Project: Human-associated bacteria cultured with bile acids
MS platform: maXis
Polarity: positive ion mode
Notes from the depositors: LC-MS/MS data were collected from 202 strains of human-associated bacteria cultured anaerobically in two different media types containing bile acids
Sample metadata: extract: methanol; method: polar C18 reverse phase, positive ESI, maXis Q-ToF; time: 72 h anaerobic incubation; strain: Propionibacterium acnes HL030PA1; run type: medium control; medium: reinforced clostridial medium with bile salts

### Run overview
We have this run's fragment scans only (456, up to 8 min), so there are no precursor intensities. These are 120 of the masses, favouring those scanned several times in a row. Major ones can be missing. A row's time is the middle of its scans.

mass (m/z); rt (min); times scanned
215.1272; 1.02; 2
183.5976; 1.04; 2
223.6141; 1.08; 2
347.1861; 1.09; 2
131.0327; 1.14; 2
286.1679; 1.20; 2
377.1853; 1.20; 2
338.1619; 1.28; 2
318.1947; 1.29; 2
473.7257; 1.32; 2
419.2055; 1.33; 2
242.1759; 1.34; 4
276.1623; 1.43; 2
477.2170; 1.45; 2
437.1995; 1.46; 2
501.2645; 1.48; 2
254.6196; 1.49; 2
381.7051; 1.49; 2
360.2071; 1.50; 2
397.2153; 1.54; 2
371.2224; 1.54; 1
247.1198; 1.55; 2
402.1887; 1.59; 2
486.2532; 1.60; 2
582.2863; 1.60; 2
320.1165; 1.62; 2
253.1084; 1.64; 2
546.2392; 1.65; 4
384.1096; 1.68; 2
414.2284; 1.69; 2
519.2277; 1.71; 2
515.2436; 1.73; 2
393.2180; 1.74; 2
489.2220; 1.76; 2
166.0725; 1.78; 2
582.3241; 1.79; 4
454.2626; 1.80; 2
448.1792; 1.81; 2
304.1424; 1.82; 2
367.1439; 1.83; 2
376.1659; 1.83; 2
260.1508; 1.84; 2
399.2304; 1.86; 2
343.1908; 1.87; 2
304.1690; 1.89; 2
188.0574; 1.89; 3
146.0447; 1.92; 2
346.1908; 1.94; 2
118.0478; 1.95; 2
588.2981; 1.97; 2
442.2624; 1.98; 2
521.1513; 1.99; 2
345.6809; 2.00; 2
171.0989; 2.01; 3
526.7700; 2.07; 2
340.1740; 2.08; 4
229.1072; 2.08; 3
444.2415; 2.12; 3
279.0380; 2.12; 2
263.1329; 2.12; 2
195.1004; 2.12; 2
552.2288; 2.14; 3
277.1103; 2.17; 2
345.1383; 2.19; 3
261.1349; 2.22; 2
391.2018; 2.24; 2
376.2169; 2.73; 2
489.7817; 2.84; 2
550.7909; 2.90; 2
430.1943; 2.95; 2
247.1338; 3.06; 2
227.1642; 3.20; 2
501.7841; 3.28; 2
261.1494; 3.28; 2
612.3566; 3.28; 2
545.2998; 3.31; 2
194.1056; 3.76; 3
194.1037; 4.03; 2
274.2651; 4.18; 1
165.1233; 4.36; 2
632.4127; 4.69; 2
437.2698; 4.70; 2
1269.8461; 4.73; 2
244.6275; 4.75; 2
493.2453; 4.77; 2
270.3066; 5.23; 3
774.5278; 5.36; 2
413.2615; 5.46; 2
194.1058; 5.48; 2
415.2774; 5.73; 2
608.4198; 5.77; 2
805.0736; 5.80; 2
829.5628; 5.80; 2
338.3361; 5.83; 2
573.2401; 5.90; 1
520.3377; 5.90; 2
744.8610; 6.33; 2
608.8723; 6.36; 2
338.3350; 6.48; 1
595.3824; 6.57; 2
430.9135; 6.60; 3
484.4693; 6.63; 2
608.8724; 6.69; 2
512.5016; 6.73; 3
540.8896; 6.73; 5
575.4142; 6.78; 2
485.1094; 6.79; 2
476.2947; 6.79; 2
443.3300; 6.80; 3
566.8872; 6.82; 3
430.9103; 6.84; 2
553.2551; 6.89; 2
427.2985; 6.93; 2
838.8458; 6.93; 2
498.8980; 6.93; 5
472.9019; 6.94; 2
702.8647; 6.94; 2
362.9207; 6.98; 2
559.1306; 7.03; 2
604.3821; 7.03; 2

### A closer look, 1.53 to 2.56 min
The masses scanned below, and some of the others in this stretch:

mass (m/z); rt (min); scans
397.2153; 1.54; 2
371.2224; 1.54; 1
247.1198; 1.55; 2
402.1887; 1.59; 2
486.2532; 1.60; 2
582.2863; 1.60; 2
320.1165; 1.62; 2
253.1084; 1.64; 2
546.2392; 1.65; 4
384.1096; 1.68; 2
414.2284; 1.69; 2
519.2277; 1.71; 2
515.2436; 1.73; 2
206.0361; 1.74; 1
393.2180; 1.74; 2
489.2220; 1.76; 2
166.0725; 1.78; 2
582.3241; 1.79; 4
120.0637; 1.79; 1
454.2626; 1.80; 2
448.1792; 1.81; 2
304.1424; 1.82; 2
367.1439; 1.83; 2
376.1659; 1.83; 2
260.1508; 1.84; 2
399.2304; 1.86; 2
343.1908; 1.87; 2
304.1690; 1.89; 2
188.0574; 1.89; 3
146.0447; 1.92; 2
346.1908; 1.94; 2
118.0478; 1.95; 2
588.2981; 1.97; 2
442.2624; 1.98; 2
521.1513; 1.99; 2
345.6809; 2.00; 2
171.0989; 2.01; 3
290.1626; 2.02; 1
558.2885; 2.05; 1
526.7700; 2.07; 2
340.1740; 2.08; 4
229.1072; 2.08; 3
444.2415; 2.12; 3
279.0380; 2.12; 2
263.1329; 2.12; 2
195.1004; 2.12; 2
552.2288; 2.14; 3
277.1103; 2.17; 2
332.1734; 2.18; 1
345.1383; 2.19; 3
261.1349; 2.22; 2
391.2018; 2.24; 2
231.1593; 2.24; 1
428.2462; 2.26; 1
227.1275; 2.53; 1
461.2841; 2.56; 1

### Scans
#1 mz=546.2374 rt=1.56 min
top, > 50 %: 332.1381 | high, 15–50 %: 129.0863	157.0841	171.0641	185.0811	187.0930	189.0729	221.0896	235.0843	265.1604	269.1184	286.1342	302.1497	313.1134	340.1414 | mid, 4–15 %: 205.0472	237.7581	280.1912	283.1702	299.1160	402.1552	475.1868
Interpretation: Best ion formula, uncertain: C22H36N5O11+. A better scan would help confirm this. Estimated probability 0.68.
Annotated peaks: 340.1414 C19H20N2O4+•; 332.1381 C17H20N2O5+•; 302.1497 C16H20N3O3+; 283.1702 C19H23O2+; 280.1912 C16H26NO3+; 269.1184 C17H17O3+; 205.0472 C9H7N3O3+•; 171.0641 C6H9N3O3+•

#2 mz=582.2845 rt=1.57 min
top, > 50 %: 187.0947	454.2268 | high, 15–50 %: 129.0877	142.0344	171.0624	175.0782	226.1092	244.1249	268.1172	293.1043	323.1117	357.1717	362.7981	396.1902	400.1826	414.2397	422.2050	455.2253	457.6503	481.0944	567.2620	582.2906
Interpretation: Best ion formula, uncertain: C25H40N7O9+. A better scan would help confirm this. Estimated probability 0.56.
Annotated peaks: 582.2906 C25H40N7O9+ (precursor); 567.2620 C24H37N7O9+•; 400.1826 C16H26N5O7+; 396.1902 C22H26N3O4+; 268.1172 C13H18NO5+; 244.1249 C5H18N5O6+; 226.1092 C12H12N5+; 142.0344 C2H8NO6+

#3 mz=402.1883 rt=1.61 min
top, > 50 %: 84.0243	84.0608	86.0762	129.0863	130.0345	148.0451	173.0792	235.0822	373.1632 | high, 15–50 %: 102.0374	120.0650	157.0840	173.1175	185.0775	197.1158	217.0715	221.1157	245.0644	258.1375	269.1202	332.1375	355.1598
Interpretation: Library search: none. No confident formula. Small ions: 173.1175 C9H17O3+, 120.0650 C4H10NO3+.

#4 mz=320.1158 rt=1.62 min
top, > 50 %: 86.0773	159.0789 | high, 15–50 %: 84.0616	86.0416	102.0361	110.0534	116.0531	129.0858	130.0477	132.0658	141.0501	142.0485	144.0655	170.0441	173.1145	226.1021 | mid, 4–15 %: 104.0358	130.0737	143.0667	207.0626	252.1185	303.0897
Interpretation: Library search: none. No confident formula. Precursor loses NH3 to 303.0897. Small ions: 144.0655 C6H10NO3+, 132.0658 C5H10NO3+.

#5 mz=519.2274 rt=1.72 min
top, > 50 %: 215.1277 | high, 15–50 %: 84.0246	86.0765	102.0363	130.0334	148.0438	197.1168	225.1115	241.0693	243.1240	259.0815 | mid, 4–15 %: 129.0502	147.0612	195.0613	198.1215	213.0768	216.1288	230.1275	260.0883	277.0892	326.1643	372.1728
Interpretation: Ion C21H35N4O11+, likely [M+H]+ of C21H34N4O11; structure open. A better scan would help confirm this. Estimated probability 0.74.
Annotated peaks: 277.0892 C6H17N2O10+; 260.0883 C9H14N3O6+; 230.1275 C13H16N3O+; 225.1115 C12H17O4+; 215.1277 C11H19O4+; 197.1168 C11H17O3+; 195.0613 C5H11N2O6+
Possible structures for C21H34N4O11 [M+H]+ (probability): CC(C)CC(NC(=O)C(N)CCC(=O)O)C(=O)NC(CCC(=O)O)C(=O)NC(CCC(=O)O)C(=O)O (in silico): 0.11; not listed: 0.89

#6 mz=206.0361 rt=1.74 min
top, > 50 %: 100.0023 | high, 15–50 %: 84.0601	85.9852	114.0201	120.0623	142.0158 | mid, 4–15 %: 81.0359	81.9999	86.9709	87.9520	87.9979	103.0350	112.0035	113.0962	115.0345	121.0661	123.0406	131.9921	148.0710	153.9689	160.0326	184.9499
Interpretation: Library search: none. No confident formula.

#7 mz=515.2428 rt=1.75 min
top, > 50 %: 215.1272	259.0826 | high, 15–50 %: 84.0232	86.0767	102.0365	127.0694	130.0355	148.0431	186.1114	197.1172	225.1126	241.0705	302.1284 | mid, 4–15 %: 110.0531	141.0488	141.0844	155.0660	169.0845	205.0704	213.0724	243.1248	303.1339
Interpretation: Best ion formula, uncertain: C21H35N6O9+. A better scan would help confirm this. Estimated probability 0.71.
Annotated peaks: 243.1248 C13H15N4O+; 215.1272 C11H19O4+; 205.0704 C8H13O6+; 197.1172 C11H17O3+; 155.0660 C3H11N2O5+

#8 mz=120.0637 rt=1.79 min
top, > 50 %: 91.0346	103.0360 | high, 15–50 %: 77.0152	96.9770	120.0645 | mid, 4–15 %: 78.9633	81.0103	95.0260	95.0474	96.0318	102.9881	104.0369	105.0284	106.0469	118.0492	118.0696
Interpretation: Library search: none. No confident formula. Precursor loses NH3 to 103.0360. Small ions: 118.0492 C4H8NO3+.

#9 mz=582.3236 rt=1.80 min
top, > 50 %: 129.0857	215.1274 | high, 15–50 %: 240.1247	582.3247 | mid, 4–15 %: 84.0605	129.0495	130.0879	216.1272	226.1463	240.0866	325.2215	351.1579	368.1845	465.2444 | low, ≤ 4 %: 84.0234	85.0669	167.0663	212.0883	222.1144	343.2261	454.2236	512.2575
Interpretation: Best ion formula, uncertain: C26H44N7O8+. A better scan would help confirm this.

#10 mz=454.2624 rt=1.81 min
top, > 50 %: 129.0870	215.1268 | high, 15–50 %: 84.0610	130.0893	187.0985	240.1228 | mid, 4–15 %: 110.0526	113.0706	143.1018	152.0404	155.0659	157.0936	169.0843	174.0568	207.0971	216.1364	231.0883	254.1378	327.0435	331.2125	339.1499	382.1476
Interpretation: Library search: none. No confident formula. Small ions: 113.0706 C5H9N2O+.

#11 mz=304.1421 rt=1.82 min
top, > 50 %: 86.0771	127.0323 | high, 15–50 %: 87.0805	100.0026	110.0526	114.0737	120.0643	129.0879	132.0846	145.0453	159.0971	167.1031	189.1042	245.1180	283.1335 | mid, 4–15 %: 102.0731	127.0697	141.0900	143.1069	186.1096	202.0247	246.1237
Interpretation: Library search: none. No confident formula. Small ions: 143.1069 C8H15O2+, 100.0026 C3H2NO3+.

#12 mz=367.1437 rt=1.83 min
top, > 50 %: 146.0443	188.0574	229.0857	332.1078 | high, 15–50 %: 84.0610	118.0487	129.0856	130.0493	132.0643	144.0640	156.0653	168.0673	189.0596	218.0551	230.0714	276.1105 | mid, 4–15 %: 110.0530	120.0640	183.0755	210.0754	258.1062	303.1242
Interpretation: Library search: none. Ranked ion formulas (unconfirmed): C16H23N4O4S+ 0.43. Precursor loses H2O + NH3 to 332.1078. Small ions: 130.0493 C5H8NO3+.

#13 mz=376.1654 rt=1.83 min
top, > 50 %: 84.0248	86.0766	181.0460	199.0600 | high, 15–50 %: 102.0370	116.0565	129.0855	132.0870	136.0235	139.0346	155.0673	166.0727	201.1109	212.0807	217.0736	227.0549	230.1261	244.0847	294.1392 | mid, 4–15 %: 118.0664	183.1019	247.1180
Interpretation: Best ion formula, uncertain: C19H23FN3O4+. A better scan would help confirm this.

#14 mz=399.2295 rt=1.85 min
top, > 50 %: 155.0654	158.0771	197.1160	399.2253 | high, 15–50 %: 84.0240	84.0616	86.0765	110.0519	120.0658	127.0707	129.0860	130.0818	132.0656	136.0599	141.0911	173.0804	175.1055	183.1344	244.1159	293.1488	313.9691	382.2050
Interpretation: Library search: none. No confident formula. Small ions: 132.0656 C5H10NO3+, 120.0658 C4H10NO3+.

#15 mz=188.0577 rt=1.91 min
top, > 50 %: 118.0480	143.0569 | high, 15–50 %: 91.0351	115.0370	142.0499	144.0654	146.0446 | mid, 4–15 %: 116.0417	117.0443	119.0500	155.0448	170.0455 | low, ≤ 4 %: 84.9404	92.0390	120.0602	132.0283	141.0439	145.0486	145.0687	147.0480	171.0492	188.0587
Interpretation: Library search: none. No confident formula. Small ions: 117.0443 C7H5N2+.

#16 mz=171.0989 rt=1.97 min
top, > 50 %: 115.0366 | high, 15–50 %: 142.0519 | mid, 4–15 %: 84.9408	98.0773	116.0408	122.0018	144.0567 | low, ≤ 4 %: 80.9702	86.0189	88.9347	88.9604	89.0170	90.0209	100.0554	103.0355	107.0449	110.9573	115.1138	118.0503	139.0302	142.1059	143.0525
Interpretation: Ion C7H16NaO3+, likely [M+Na]+ of C7H16O3; structure open. Estimated probability 0.70.
Annotated peaks: 115.0366 C3H8NaO3+ (loss of C4H8)
Possible structures for C7H16O3 [M+Na]+ (probability): 3-[(2-methylpropan-2-yl)oxy]propane-1,2-diol, CC(C)(C)OCC(O)CO: 0.29; 2-[(2-methylpropan-2-yl)oxy]propane-1,3-diol, CC(C)(C)OC(CO)CO: 0.06; not listed: 0.65

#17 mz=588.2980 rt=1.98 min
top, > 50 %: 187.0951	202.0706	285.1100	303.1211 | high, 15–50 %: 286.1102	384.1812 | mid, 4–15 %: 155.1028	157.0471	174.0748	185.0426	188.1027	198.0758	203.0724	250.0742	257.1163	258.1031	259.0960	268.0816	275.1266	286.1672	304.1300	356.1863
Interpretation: Ion C24H42N7O10+, likely [M+H]+ of C24H41N7O10; structure open. A better scan would help confirm this. Estimated probability 0.88.
Annotated peaks: 286.1672 C15H20N5O+; 285.1100 C13H13N6O2+; 259.0960 C15H15O4+; 257.1163 C16H17O3+; 202.0706 C8H12NO5+; 198.0758 C9H12NO4+; 188.1027 C7H14N3O3+

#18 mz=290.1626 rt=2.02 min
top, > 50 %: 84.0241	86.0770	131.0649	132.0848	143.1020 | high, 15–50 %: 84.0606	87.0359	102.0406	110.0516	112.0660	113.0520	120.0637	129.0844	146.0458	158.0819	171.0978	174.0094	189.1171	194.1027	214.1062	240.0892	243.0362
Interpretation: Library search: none. No confident formula.

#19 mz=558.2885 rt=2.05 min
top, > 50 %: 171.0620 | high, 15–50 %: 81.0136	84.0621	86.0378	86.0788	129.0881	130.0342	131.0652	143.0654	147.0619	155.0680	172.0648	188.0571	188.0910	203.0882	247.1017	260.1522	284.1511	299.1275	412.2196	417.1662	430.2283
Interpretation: Ion C23H40N7O9+, likely [M+H]+ of C23H39N7O9; structure open. A better scan would help confirm this. Estimated probability 0.91.
Annotated peaks: 430.2283 C18H32N5O7+; 412.2196 C18H30N5O6+; 284.1511 C15H18N5O+; 260.1522 C15H20N2O2+•; 188.0910 C8H14NO4+; 188.0571 C8H6N5O+

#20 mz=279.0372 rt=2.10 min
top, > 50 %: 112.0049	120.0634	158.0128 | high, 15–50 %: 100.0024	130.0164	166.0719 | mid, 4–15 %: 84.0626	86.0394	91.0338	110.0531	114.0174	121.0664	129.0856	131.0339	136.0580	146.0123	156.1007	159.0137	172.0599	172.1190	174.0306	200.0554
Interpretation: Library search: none. No confident formula. Small ions: 100.0024 C3H2NO3+.

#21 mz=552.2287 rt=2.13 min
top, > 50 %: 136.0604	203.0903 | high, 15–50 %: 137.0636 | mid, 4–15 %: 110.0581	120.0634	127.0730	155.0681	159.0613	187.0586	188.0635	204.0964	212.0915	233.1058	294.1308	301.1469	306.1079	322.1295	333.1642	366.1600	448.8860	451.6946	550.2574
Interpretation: Best ion formula, uncertain: C23H38NO14+. A better scan would help confirm this. Estimated probability 0.78.
Annotated peaks: 301.1469 C21H19NO+•; 212.0915 C10H14NO4+; 203.0903 C9H15O5+; 136.0604 C4H10NO4+

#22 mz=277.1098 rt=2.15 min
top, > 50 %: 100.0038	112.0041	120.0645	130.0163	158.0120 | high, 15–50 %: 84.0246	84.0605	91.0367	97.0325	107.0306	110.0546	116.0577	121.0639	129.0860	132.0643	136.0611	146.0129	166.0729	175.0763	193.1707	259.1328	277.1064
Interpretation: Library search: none. No confident formula. Small ions: 120.0645 C4H10NO3+.

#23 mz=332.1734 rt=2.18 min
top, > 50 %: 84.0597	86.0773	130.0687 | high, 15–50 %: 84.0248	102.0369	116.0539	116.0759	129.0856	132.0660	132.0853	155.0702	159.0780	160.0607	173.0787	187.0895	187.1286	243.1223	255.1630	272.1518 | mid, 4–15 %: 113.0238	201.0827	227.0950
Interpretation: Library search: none. No confident formula. Precursor loses C2H4O2 to 272.1518. Small ions: 132.0660 C5H10NO3+, 113.0238 C5H5O3+.

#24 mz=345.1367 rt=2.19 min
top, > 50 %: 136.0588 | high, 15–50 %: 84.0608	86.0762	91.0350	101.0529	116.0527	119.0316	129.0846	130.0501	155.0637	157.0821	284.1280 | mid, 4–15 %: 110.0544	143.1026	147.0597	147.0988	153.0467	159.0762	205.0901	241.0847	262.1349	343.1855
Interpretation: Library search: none. No confident formula. Small ions: 159.0762 C6H11N2O3+, 130.0501 C5H8NO3+.

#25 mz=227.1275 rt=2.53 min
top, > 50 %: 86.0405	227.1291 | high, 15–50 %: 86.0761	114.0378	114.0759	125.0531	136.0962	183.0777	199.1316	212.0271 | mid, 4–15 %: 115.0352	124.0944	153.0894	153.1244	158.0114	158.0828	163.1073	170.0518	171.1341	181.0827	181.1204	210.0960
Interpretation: Best ion formula, uncertain: C12H19O4+. This spectrum alone may not be enough to confirm it. Some main peaks are unassigned, so the spectrum may be mixed.

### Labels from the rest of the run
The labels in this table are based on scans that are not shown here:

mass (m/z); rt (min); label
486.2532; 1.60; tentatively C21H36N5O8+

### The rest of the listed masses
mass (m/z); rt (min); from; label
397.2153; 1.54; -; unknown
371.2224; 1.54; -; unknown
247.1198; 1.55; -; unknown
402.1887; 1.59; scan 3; unknown
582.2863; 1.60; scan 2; tentatively C25H40N7O9+
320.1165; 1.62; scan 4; unknown
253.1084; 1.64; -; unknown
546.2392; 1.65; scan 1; tentatively C22H36N5O11+
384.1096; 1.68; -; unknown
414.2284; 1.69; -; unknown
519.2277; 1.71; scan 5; probably C21H34N4O11 [M+H]+
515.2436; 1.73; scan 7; tentatively C21H35N6O9+
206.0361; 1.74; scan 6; unknown
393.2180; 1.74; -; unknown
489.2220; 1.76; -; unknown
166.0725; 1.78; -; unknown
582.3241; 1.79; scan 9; tentatively C26H44N7O8+
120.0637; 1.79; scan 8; unknown
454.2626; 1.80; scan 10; unknown
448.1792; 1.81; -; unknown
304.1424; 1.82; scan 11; unknown
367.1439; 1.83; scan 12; unknown
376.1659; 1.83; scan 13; tentatively C19H23FN3O4+
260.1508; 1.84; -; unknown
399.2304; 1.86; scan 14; unknown
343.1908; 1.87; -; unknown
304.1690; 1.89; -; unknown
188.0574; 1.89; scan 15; unknown
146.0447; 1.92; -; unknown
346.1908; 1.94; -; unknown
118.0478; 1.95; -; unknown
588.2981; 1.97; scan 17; probably C24H41N7O10 [M+H]+
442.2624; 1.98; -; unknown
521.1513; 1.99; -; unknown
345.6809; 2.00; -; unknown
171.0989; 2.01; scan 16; probably C7H16O3 [M+Na]+
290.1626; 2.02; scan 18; unknown
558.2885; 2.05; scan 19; probably C23H39N7O9 [M+H]+
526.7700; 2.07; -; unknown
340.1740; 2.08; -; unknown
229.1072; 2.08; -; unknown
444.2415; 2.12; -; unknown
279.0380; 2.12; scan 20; unknown
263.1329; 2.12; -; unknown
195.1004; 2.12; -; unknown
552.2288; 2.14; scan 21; tentatively C23H38NO14+
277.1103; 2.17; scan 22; unknown
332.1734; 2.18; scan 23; unknown
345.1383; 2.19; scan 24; unknown
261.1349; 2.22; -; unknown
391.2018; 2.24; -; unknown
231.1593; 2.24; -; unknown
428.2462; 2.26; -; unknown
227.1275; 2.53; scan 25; tentatively C12H19O4+ (the spectrum may be mixed)
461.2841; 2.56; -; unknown